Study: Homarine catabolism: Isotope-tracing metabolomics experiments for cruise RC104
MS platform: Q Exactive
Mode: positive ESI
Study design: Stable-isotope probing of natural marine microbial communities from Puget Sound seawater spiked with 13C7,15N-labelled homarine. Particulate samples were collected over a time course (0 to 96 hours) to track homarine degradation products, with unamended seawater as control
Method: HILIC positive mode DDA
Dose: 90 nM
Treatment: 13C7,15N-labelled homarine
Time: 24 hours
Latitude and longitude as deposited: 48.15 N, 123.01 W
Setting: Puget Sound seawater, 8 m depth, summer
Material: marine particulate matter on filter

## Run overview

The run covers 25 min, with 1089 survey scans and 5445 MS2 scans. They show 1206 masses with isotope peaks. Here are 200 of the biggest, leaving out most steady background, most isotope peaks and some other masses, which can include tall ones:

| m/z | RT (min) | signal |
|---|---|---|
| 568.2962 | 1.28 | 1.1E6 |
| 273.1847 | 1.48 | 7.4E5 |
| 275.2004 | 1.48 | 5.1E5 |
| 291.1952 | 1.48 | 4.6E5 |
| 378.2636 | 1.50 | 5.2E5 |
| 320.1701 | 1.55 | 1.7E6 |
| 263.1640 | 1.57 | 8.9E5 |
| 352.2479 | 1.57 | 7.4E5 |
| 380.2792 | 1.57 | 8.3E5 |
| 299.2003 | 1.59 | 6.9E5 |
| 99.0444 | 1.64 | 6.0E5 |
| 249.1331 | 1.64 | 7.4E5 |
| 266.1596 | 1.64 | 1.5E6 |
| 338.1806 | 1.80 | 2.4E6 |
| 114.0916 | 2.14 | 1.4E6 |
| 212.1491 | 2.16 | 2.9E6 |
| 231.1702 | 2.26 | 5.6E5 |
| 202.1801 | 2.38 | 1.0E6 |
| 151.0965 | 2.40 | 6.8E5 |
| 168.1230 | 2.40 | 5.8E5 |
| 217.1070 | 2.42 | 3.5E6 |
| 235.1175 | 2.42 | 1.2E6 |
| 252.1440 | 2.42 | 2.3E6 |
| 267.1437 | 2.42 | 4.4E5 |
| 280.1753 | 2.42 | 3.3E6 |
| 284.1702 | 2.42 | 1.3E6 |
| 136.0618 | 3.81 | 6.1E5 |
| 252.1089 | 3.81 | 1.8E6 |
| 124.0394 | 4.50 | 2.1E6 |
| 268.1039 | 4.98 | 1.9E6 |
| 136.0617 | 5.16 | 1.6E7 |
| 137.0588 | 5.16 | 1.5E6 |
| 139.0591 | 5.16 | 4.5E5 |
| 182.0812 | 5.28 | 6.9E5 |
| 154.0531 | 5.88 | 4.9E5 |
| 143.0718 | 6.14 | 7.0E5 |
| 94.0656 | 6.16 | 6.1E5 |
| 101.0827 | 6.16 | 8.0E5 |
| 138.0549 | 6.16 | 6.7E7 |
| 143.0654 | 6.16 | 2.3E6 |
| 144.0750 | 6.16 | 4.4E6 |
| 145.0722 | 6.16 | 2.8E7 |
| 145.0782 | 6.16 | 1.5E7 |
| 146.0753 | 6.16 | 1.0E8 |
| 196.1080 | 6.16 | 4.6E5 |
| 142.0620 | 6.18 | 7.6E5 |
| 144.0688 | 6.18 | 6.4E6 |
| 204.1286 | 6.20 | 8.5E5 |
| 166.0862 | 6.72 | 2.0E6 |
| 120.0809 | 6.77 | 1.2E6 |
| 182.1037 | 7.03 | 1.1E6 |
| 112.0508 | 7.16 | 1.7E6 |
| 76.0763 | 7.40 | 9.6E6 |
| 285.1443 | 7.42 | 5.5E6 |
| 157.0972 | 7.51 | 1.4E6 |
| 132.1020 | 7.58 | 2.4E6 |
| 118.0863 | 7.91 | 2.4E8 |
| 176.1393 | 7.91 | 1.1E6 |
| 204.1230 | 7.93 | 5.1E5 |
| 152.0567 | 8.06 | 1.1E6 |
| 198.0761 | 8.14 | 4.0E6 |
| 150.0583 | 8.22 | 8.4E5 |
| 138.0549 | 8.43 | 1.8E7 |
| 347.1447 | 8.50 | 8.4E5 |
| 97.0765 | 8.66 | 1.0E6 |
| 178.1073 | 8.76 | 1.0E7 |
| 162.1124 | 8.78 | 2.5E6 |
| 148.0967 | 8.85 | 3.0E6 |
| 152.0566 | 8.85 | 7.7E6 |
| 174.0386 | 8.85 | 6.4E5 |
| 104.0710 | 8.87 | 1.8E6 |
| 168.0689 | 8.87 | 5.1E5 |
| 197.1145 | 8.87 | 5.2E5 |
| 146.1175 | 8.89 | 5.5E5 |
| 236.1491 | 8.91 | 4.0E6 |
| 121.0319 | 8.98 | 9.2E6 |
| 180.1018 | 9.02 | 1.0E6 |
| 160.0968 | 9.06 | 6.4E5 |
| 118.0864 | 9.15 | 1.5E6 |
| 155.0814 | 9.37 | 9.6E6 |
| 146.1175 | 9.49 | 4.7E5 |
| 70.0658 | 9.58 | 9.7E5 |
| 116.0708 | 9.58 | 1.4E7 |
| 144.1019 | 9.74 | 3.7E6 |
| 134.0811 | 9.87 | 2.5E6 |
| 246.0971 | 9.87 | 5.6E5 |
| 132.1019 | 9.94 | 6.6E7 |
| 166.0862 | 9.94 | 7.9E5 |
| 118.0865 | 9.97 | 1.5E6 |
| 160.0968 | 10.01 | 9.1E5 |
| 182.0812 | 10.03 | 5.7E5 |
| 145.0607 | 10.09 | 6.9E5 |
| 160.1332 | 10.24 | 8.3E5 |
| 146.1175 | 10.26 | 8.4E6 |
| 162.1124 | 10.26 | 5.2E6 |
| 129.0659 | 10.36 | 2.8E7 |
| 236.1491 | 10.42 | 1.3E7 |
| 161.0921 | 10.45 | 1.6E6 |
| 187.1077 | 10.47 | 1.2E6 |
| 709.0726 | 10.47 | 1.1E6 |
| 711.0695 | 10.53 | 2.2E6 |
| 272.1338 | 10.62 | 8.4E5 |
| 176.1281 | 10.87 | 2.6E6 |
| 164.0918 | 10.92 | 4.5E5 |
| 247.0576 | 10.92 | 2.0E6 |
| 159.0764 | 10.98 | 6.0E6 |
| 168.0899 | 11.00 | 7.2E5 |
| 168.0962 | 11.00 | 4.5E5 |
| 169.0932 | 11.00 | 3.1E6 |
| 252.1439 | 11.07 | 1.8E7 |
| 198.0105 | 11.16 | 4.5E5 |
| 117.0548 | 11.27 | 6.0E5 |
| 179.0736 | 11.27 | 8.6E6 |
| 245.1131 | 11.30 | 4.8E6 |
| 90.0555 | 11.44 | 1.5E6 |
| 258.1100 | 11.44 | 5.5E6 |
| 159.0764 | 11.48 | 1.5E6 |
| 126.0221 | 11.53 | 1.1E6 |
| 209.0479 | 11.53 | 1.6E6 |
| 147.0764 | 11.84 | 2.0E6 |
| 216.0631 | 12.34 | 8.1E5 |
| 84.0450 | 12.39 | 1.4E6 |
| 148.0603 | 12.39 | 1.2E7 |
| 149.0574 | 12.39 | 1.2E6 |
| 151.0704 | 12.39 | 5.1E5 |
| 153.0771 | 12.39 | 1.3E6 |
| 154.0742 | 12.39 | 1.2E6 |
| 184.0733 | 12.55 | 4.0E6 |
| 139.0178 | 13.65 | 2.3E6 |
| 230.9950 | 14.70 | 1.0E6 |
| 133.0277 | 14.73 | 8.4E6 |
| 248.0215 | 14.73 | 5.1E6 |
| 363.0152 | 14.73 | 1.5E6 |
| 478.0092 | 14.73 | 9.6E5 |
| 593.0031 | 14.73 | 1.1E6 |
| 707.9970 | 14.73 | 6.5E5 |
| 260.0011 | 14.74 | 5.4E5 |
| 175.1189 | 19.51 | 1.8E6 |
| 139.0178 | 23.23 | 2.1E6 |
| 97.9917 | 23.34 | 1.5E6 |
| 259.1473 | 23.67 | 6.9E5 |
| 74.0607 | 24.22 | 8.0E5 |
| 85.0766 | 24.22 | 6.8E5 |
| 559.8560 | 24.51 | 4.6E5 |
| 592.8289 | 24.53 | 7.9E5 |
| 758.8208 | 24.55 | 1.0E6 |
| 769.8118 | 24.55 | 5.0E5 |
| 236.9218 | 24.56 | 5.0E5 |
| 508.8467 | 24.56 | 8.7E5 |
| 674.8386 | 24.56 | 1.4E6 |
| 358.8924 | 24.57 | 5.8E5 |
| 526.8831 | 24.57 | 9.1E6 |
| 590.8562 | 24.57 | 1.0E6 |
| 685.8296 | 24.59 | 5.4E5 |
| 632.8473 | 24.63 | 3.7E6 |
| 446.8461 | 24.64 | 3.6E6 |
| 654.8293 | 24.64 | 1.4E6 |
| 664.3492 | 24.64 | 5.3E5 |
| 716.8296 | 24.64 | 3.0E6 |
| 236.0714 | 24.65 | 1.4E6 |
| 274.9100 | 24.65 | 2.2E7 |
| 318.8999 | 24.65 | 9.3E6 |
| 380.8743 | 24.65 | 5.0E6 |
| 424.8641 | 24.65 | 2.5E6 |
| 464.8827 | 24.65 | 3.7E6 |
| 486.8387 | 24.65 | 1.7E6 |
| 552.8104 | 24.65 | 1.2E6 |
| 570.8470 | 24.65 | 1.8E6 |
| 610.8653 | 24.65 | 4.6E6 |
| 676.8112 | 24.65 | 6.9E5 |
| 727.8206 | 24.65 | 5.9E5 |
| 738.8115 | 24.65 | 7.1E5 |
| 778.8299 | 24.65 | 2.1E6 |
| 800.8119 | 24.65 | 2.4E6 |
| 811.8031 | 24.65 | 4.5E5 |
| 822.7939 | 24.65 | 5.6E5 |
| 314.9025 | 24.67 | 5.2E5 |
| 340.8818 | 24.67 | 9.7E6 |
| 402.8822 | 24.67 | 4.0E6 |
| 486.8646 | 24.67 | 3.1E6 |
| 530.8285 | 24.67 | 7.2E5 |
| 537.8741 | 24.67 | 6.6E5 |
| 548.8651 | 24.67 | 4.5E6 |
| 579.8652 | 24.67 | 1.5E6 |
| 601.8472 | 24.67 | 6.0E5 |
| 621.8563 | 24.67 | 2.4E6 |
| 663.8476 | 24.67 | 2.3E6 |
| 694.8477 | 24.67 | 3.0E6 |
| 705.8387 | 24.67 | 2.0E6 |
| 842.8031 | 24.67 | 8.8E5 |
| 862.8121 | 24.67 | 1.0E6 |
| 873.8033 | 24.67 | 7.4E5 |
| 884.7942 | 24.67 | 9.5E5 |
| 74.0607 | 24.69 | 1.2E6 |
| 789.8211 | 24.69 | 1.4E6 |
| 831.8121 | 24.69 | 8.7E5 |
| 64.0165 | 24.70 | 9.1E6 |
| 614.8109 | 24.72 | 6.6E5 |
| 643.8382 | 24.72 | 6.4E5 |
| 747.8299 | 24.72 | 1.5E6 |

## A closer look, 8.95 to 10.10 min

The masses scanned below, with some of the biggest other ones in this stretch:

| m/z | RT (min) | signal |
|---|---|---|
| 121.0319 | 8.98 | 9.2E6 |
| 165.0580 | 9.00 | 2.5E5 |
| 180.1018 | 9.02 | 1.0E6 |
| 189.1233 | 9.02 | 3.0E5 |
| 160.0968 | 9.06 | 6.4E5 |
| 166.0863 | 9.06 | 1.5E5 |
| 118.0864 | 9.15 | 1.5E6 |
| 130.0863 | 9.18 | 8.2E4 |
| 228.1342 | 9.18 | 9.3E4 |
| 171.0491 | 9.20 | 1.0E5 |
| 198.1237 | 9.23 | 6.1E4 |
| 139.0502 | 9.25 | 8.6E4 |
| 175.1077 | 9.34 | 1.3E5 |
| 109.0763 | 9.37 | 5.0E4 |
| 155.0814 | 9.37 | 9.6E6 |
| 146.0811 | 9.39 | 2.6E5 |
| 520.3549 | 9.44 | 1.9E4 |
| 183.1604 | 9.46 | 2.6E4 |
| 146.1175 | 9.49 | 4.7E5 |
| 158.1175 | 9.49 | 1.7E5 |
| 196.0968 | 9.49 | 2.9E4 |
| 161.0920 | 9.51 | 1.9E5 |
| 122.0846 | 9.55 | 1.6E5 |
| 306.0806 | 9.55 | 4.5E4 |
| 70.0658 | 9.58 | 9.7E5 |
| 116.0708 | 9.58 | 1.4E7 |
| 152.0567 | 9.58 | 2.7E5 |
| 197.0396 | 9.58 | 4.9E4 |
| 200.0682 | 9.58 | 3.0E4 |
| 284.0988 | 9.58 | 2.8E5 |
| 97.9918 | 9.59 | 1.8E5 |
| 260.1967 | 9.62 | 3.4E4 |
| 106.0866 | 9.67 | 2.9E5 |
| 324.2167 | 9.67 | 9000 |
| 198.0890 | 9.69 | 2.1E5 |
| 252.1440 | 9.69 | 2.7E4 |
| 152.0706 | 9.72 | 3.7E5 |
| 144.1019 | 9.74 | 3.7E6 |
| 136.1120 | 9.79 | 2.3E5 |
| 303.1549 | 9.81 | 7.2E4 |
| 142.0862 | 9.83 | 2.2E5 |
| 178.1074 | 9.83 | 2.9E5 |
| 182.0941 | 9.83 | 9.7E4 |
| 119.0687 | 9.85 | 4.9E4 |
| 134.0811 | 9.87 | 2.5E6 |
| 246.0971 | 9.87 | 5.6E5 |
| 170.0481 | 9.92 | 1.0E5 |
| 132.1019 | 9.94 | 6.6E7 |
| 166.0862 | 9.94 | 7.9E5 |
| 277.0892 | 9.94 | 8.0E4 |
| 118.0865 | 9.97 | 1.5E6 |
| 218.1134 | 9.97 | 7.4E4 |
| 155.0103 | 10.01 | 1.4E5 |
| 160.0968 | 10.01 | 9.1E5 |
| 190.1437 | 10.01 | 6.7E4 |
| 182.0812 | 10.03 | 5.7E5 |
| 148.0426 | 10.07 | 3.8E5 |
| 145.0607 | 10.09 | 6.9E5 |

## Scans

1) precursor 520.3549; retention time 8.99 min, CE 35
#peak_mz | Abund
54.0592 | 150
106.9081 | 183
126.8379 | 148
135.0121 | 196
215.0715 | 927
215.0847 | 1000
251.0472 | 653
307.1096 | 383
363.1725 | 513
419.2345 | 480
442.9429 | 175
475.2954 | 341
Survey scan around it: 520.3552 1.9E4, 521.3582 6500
Tentatively bis(2,4-ditert-butylphenyl) ethyl phosphate, CCOP(=O)(Oc1ccc(C(C)(C)C)cc1C(C)(C)C)Oc1ccc(C(C)(C)C)cc1C(C)(C)C (C30H47O4P, [M+NH4]+). A better scan would help confirm this.
Chance of each structure for C30H47O4P [M+NH4]+:
- bis(2,4-ditert-butylphenyl) ethyl phosphate, CCOP(=O)(Oc1ccc(C(C)(C)C)cc1C(C)(C)C)Oc1ccc(C(C)(C)C)cc1C(C)(C)C 70%
- not listed 30%
Fragment ions:
- 419.2345 = C24H36O4P+ (loss of C6H15N)
- 363.1725 = C20H28O4P+ (loss of C10H23N)
- 307.1096 = C16H20O4P+
- 251.0472 = C12H12O4P+
- 215.0847 = C10H16O3P+

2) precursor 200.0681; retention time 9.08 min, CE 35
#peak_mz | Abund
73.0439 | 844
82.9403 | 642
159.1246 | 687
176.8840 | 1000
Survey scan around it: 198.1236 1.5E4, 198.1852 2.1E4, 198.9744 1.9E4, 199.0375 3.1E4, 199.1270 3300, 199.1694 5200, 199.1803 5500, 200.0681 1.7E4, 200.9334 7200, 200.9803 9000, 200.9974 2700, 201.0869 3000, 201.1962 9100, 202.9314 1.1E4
The ion is C7H15KNO3+. This ion alone may not settle the call.

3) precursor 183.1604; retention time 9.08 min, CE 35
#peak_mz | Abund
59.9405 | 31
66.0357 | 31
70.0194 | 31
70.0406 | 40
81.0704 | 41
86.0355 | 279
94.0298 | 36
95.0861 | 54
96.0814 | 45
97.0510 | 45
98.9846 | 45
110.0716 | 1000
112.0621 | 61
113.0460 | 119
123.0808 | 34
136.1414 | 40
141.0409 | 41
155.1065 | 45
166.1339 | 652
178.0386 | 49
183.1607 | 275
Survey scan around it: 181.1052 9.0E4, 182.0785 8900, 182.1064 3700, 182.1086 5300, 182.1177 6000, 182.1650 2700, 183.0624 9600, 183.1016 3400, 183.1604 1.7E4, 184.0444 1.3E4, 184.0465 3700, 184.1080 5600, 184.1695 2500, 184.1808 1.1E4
Best ion formula, uncertain: C9H19N4+. This spectrum alone may not be enough to confirm it.
Fragment ions:
- 183.1607 = C9H19N4+ precursor
- 166.1339 = C9H16N3+ (loss of NH3)
- 110.0716 = C5H8N3+ (loss of C4H11N)
- 96.0814 = C6H10N+ (loss of C3H9N3)
- 95.0861 = C7H11+ (loss of C2H8N4)
- 81.0704 = C6H9+ (loss of C3H10N4)

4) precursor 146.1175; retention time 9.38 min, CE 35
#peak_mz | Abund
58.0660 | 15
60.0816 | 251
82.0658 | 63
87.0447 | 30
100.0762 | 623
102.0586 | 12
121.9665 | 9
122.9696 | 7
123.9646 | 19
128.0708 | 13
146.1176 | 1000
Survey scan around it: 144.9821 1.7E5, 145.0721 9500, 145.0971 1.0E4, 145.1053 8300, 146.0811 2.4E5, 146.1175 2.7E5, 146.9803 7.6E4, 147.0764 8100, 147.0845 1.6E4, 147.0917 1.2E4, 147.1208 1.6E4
The ion is C7H16NO2+.
Chance of each structure for C7H16NO2 [M]+:
- Acetylcholine, CC(=O)OCC[N+](C)(C)C 39%
- Deoxycarnitine, C[N+](C)(C)CCCC(=O)O 13%
- not listed 48%
Fragment ions:
- 146.1176 = C7H16NO2+ precursor
- 100.0762 = C5H10NO+ (loss of C2H6O)
- 87.0447 = C4H7O2+ (loss of C3H9N)
- 82.0658 = C5H8N+
- 60.0816 = C3H10N+ (loss of C4H6O2)

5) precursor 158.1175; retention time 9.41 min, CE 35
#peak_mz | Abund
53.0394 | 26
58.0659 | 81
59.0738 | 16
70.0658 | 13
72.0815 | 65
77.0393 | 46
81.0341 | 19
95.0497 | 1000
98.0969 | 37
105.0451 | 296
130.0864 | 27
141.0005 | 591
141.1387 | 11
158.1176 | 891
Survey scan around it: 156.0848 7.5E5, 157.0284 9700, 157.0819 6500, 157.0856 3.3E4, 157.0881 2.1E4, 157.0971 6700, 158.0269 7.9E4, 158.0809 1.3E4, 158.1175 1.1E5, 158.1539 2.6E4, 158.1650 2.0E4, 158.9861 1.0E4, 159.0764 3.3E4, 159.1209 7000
The ion is C8H16NO2+.
Fragment ions:
- 158.1176 = C8H16NO2+ precursor
- 95.0497 = C6H7O+
- 77.0393 = C6H5+
- 72.0815 = C4H10N+ (loss of C4H6O2)
- 58.0659 = C3H8N+ (loss of C5H8O2)

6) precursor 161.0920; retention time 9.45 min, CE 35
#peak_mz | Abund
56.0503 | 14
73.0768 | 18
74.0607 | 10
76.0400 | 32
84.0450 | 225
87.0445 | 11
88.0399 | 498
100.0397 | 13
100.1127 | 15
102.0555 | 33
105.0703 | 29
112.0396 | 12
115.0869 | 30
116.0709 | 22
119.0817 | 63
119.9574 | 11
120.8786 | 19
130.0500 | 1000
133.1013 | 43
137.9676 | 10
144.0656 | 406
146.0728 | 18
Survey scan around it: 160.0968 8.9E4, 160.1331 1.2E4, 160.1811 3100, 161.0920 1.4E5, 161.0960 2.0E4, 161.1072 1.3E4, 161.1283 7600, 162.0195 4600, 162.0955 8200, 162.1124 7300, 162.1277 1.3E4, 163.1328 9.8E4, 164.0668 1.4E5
Likely formula C6H12N2O3 ([M+H]+, ion C6H13N2O3+). Class: Carboxylic acids and derivatives.
Chance of each structure for C6H12N2O3 [M+H]+:
- 2-acetamido-3-(methylamino)propanoic acid, CNCC(NC(C)=O)C(=O)O (in silico) 14%
- not listed 86%
Fragment ions:
- 144.0656 = C6H10NO3+ (loss of NH3)
- 130.0500 = C5H8NO3+ (loss of CH5N)
- 119.0817 = C4H11N2O2+ (loss of C2H2O)
- 88.0399 = C3H6NO2+ (loss of C3H7NO)
- 84.0450 = C4H6NO+ (loss of C2H7NO2)

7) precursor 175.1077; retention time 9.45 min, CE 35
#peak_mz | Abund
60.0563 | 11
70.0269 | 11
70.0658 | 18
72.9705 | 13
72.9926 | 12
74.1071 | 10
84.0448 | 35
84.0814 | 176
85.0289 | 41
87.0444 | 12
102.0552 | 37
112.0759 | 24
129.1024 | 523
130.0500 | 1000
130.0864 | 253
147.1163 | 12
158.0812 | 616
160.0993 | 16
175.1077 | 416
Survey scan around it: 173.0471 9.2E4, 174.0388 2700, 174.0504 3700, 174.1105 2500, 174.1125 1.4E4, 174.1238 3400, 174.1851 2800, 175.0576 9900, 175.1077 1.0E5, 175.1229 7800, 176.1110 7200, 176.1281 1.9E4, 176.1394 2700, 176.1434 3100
Likely formula C7H14N2O3 ([M+H]+, ion C7H15N2O3+). Class: Carboxylic acids and derivatives.
Chance of each structure for C7H14N2O3 [M+H]+:
- 5-amino-2-(dimethylamino)-5-oxopentanoic acid, CN(C)C(CCC(N)=O)C(=O)O 7%
- Glutamine, N-ethyl-, CCNC(CCC(N)=O)C(=O)O 4%
- Theanine, CCNC(=O)CCC(N)C(=O)O 3%
- not listed 86%
Fragment ions:
- 175.1077 = C7H15N2O3+ precursor
- 158.0812 = C7H12NO3+ (loss of NH3)
- 130.0864 = C6H12NO2+ (loss of CH3NO)
- 130.0500 = C5H8NO3+ (loss of C2H7N)
- 129.1024 = C6H13N2O+ (loss of CH2O2)
- 85.0289 = C4H5O2+ (loss of C3H10N2O)
- 84.0814 = C5H10N+ (loss of C2H5NO3)

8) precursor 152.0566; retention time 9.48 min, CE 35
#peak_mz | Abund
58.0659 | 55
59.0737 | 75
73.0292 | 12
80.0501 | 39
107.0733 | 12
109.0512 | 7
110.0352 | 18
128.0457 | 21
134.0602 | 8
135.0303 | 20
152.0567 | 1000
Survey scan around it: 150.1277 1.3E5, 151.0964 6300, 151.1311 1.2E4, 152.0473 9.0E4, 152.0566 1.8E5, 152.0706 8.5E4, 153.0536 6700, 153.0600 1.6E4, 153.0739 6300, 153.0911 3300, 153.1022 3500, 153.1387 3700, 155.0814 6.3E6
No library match. Formula: undetermined. Small ions: 135.0303 C5H3N4O+, 110.0352 C4H4N3O+, 109.0512 C4H5N4+, 73.0292 C3H5O2+. The spectrum may be mixed.

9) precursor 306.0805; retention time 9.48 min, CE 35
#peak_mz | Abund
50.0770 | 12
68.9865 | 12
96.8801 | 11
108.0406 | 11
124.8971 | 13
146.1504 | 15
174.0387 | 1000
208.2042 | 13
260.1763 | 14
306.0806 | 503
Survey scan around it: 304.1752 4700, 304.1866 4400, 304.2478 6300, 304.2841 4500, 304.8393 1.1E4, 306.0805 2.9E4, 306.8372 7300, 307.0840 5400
The ion is C10H13N5NaO5+. This ion alone may not settle the call.
Fragment ions:
- 306.0806 = C10H13N5NaO5+ precursor
- 174.0387 = C5H5N5NaO+ (loss of C5H8O4)

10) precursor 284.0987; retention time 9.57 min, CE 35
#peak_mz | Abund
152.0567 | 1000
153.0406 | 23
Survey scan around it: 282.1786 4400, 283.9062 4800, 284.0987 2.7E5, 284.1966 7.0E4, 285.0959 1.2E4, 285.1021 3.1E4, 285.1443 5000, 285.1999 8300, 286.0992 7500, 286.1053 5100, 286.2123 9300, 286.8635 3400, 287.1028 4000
Tentatively Guanosine, Nc1nc2c(ncn2C2OC(CO)C(O)C2O)c(=O)[nH]1 or a related isomer (C10H13N5O5, [M+H]+). Class: Purine nucleosides.
Chance of each structure for C10H13N5O5 [M+H]+:
- Guanosine, Nc1nc2c(ncn2C2OC(CO)C(O)C2O)c(=O)[nH]1 21%
- not listed 79%
Fragment ions:
- 152.0567 = C5H6N5O+ (loss of C5H8O4)

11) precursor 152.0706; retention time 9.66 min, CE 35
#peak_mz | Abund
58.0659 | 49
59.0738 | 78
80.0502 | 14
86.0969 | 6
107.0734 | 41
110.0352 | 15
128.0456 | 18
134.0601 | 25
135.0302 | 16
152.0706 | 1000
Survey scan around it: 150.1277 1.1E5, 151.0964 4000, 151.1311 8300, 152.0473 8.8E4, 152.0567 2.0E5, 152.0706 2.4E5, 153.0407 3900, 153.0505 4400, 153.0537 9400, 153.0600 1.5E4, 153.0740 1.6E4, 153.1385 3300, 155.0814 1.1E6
Likely formula C8H9NO2 ([M+H]+, ion C8H10NO2+). The spectrum may be mixed.

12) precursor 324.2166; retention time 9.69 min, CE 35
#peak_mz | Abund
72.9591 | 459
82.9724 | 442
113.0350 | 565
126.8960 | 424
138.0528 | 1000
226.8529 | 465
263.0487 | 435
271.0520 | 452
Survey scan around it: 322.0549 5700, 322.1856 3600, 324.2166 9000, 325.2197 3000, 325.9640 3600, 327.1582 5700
Best ion formula, uncertain: C18H30NO4+. Much of the strong signal is not assigned to this ion.

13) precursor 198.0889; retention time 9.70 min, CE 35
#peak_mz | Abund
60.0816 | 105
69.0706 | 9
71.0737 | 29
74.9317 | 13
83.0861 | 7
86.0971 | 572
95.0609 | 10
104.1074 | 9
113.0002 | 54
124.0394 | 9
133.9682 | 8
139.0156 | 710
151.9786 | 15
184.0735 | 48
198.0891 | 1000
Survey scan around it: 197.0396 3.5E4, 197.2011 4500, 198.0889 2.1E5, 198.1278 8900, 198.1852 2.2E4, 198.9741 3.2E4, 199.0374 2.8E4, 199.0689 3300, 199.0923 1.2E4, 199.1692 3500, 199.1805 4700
The ion is C6H17NO4P+.
Fragment ions:
- 198.0891 = C6H17NO4P+ precursor
- 184.0735 = C5H15NO4P+ (loss of CH2)
- 139.0156 = C3H8O4P+ (loss of C3H9N)
- 113.0002 = CH6O4P+ (loss of C5H11N)
- 86.0971 = C5H12N+ (loss of CH5O4P)
- 60.0816 = C3H10N+ (loss of C3H7O4P)

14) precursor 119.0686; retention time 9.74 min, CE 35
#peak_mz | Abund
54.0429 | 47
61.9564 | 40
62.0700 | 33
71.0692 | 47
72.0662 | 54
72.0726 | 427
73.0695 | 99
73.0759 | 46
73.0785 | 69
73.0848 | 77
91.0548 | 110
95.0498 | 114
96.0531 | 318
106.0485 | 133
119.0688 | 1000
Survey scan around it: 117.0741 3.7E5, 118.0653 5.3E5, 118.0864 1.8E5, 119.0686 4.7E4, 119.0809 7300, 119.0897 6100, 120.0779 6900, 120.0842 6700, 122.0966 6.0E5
Best ion formula, uncertain: C8H8N+. What was isolated is the M+1 isotope of that ion.

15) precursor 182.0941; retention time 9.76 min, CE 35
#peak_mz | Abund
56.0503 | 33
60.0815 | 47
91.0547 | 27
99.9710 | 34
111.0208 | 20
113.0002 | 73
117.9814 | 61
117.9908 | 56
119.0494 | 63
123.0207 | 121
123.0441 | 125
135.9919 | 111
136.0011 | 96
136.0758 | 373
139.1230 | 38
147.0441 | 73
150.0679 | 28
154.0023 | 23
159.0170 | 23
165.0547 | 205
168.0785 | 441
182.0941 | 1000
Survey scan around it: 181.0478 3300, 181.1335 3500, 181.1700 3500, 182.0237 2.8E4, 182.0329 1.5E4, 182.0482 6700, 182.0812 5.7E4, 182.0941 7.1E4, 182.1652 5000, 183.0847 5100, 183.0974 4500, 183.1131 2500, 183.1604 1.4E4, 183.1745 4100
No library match. Formula: undetermined. Small ions: 136.0758 C8H10NO+, 123.0441 C7H7O2+, 91.0547 C7H7+, 60.0815 C3H10N+. Possible markers: 136.0758 (tyrosine immonium). The spectrum may be mixed.

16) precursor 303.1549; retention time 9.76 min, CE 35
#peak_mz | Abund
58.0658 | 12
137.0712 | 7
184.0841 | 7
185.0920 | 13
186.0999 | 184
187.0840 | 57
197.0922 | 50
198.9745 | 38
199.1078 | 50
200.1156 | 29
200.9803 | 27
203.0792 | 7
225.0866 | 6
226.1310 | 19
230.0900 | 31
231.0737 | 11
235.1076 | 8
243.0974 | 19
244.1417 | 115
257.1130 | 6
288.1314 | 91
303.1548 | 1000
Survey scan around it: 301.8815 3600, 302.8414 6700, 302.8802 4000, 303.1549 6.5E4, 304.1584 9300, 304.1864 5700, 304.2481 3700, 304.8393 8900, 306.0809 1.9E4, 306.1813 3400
Tentatively COC1=C(NCC(C)O)CC(O)(CO)CC1=NCC(=O)O or a related isomer (C13H22N2O6, [M+H]+). Class: Carboxylic acids and derivatives.
Fragment ions:
- 303.1548 = C13H23N2O6+ precursor
- 243.0974 = C10H15N2O5+ (loss of C3H8O)
- 235.1076 = C12H15N2O3+
- 230.0900 = C9H14N2O5+•
- 226.1310 = C11H18N2O3+•
- 199.1078 = C9H15N2O3+ (loss of C4H8O3)
- 197.0922 = C9H13N2O3+ (loss of C4H10O3)
- 185.0920 = C8H13N2O3+ (loss of C5H10O3)
- 58.0658 = C3H8N+

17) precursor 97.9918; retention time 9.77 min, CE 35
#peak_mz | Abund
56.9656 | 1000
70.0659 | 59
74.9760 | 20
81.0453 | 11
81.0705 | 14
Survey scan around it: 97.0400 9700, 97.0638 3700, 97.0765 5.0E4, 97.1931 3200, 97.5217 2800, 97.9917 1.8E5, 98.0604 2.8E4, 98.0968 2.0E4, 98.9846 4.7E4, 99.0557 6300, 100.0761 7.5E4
Likely inorganic or metal-containing ion.

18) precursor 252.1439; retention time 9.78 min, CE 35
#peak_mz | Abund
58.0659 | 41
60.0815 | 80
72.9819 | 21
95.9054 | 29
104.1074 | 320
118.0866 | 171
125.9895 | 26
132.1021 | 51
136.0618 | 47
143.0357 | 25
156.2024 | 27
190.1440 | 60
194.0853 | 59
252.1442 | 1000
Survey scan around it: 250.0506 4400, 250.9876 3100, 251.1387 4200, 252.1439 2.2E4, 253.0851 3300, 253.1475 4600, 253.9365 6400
Best ion formula, uncertain: C10H22NO6+.
Chance of each structure for C10H22NO6 [M]+:
- C[N+](C)(C)CCOC(=O)C(O)C(O)C(O)CO (in silico) 14%
- not listed 86%
Fragment ions:
- 252.1442 = C10H22NO6+ precursor
- 190.1440 = C9H20NO3+ (loss of CH2O3)
- 136.0618 = C4H10NO4+ (loss of C6H12O2)
- 132.1021 = C6H14NO2+ (loss of C4H8O4)
- 118.0866 = C5H12NO2+ (loss of C5H10O4)
- 104.1074 = C5H14NO+ (loss of C5H8O5)
- 60.0815 = C3H10N+ (loss of C7H12O6)
- 58.0659 = C3H8N+ (loss of C7H14O6)

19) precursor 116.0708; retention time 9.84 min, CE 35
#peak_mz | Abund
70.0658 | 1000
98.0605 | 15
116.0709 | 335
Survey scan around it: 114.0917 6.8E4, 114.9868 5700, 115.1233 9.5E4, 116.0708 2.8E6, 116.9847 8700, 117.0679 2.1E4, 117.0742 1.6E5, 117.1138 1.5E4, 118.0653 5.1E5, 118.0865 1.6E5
Tentatively Proline, O=C(O)C1CCCN1 (C5H9NO2, [M+H]+). Class: Carboxylic acids and derivatives.
Chance of each structure for C5H9NO2 [M+H]+:
- Proline, O=C(O)C1CCCN1 58%
- not listed 42%
Fragment ions:
- 116.0709 = C5H10NO2+ precursor
- 70.0658 = C4H8N+ (loss of CH2O2)

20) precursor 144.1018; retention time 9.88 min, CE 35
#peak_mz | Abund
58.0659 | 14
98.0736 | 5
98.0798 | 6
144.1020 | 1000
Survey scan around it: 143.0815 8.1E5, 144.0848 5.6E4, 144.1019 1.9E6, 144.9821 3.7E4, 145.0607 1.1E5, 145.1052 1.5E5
The ion is C7H14NO2+.
Fragment ions:
- 144.1020 = C7H14NO2+ precursor
- 58.0659 = C3H8N+ (loss of C4H6O2)

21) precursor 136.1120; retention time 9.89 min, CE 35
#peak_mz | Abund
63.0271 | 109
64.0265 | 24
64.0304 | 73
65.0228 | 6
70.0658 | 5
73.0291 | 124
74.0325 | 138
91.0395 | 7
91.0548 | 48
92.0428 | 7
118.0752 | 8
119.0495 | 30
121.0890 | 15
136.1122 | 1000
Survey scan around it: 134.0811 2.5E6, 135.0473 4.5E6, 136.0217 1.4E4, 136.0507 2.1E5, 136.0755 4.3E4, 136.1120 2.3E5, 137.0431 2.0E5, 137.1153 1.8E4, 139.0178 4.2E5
Best ion formula, uncertain: C9H14N+. The spectrum may be mixed.

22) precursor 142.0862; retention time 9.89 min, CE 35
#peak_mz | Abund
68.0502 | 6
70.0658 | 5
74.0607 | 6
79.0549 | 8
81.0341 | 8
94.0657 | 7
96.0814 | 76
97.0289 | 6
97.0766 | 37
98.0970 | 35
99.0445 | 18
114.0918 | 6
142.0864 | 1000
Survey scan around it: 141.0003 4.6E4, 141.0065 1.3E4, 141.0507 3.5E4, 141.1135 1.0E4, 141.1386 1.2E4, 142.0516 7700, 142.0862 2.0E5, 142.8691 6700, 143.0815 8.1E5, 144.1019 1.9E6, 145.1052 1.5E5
Likely formula C7H11NO2 ([M+H]+, ion C7H12NO2+).
Chance of each structure for C7H11NO2 [M+H]+:
- Arecaidine, CN1CCC=C(C(=O)O)C1 24%
- 3-(dimethylaminomethylidene)oxolan-2-one, CN(C)C=C1CCOC1=O 9%
- not listed 67%
Fragment ions:
- 142.0864 = C7H12NO2+ precursor
- 114.0918 = C6H12NO+ (loss of CO)
- 99.0445 = C5H7O2+ (loss of C2H5N)
- 98.0970 = C6H12N+ (loss of CO2)
- 97.0289 = C5H5O2+ (loss of C2H7N)
- 96.0814 = C6H10N+ (loss of CH2O2)
- 94.0657 = C6H8N+ (loss of CH4O2)
- 81.0341 = C5H5O+ (loss of C2H7NO)
- 79.0549 = C6H7+ (loss of CH5NO2)
- 74.0607 = C3H8NO+ (loss of C4H4O)
- 70.0658 = C4H8N+ (loss of C3H4O2)
- 68.0502 = C4H6N+ (loss of C3H6O2)

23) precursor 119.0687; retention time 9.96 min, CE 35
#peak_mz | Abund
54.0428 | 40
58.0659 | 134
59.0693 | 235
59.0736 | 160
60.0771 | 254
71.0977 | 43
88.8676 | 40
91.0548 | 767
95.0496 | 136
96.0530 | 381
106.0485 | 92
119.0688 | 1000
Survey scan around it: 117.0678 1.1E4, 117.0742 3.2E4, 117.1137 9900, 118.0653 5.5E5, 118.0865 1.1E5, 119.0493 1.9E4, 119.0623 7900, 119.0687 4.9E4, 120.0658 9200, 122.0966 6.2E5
Best ion formula, uncertain: C8H8N+. What was isolated is the M+1 isotope of that ion.

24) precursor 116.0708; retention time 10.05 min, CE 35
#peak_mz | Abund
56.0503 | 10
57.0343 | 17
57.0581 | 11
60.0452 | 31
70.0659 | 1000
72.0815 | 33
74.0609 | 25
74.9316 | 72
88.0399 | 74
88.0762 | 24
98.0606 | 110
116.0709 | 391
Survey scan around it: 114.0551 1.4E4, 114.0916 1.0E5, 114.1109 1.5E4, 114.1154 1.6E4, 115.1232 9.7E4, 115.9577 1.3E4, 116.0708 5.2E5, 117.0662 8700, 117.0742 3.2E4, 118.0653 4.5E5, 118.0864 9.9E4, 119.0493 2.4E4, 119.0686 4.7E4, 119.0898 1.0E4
Likely Proline, O=C(O)C1CCCN1 (C5H9NO2, [M+H]+). Class: Carboxylic acids and derivatives.
Chance of each structure for C5H9NO2 [M+H]+:
- Proline, O=C(O)C1CCCN1 87%
- not listed 13%
Fragment ions:
- 116.0709 = C5H10NO2+ precursor
- 98.0606 = C5H8NO+ (loss of H2O)
- 88.0399 = C3H6NO2+ (loss of C2H4)
- 70.0659 = C4H8N+ pyrrolinium (proline/pyrrolidine immonium)

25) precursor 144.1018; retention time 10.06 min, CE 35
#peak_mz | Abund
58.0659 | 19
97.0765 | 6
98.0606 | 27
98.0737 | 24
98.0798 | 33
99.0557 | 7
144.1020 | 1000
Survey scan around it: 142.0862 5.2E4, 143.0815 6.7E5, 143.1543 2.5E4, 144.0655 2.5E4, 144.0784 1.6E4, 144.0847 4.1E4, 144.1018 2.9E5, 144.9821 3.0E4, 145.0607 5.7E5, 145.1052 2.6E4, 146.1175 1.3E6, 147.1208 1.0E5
The ion is C7H14NO2+.
Fragment ions:
- 144.1020 = C7H14NO2+ precursor
- 98.0606 = C5H8NO+ (loss of C2H6O)
- 58.0659 = C3H8N+ (loss of C4H6O2)

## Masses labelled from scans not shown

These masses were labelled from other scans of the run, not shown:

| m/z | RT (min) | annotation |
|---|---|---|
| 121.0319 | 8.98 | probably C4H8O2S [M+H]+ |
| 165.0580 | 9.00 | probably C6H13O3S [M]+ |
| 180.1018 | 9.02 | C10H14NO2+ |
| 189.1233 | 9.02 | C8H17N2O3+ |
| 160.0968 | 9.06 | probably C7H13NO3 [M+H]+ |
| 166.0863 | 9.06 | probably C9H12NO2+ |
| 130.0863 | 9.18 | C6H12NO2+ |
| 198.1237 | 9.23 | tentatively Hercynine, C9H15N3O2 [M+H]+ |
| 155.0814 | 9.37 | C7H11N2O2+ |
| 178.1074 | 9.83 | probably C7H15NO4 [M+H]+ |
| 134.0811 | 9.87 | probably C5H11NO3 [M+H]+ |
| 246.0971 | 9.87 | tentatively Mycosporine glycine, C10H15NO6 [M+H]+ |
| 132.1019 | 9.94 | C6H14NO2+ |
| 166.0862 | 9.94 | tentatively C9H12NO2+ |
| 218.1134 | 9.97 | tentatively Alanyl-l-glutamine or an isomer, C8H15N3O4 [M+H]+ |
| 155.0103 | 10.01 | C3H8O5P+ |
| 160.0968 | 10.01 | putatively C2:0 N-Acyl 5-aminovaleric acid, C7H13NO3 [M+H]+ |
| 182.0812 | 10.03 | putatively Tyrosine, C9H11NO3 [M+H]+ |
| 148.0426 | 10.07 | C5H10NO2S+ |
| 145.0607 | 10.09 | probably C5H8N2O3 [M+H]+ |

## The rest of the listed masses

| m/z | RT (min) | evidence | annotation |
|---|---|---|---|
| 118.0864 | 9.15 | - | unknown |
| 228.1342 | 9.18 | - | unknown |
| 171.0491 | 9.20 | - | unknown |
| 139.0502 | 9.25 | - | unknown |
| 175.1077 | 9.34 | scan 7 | probably C7H14N2O3 [M+H]+ |
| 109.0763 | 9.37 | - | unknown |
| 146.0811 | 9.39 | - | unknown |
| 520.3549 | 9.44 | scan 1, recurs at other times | tentatively bis(2,4-ditert-butylphenyl) ethyl phosphate, C30H47O4P [M+NH4]+, usually a lab contaminant (perhaps background, or a peak's tail) |
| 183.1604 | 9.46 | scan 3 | tentatively C9H19N4+ |
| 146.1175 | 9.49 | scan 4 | C7H16NO2+ |
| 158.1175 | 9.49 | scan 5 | C8H16NO2+ |
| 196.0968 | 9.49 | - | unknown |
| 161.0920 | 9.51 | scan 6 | probably C6H12N2O3 [M+H]+ |
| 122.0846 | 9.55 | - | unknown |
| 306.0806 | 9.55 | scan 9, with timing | probably [M+Na]+ of the molecule that gives 284.0988 (tentatively Guanosine or an isomer) |
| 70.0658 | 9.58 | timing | probably an in-source fragment of the molecule that gives 116.0708 (likely Proline) |
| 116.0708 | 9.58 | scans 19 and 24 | likely Proline, C5H9NO2 [M+H]+ |
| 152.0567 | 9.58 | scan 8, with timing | probably an in-source fragment of the molecule that gives 284.0988 (tentatively Guanosine or an isomer) |
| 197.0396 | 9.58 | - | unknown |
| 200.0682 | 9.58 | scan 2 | probably C7H15KNO3+ |
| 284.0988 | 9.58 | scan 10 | tentatively Guanosine or an isomer, C10H13N5O5 [M+H]+ |
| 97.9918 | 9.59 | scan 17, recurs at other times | probably an inorganic or metal-containing ion (perhaps background, or a peak's tail) |
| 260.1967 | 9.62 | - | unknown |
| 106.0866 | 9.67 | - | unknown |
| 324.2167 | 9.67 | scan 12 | tentatively C18H30NO4+ (the spectrum may be mixed) |
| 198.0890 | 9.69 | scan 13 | C6H17NO4P+ |
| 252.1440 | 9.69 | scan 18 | tentatively C10H22NO6+ |
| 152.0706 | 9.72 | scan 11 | probably C8H9NO2 [M+H]+ (the spectrum may be mixed) |
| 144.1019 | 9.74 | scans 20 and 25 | C7H14NO2+ |
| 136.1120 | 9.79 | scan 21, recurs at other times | tentatively C9H14N+ (the spectrum may be mixed) (perhaps background, or a peak's tail) |
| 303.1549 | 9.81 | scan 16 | tentatively COC1=C(NCC(C)O)CC(O)(CO)CC1=NCC(=O)O or an isomer, C13H22N2O6 [M+H]+ |
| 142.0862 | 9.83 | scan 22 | probably C7H11NO2 [M+H]+ |
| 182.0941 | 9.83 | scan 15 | unknown |
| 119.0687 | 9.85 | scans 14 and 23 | perhaps an isotope peak of C8H8N+ |
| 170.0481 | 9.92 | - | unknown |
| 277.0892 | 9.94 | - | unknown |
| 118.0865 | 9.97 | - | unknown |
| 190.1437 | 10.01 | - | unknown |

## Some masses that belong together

- At 9.58 min, 2 masses probably come from one molecule, likely Proline (C5H9NO2): 116.0708 [M+H]+ and 70.0658 fragment.
- At 9.58 min, 3 masses probably come from one molecule, tentatively Guanosine or an isomer (C10H13N5O5): 284.0988 [M+H]+, 306.0806 [M+Na]+ and 152.0567 fragment.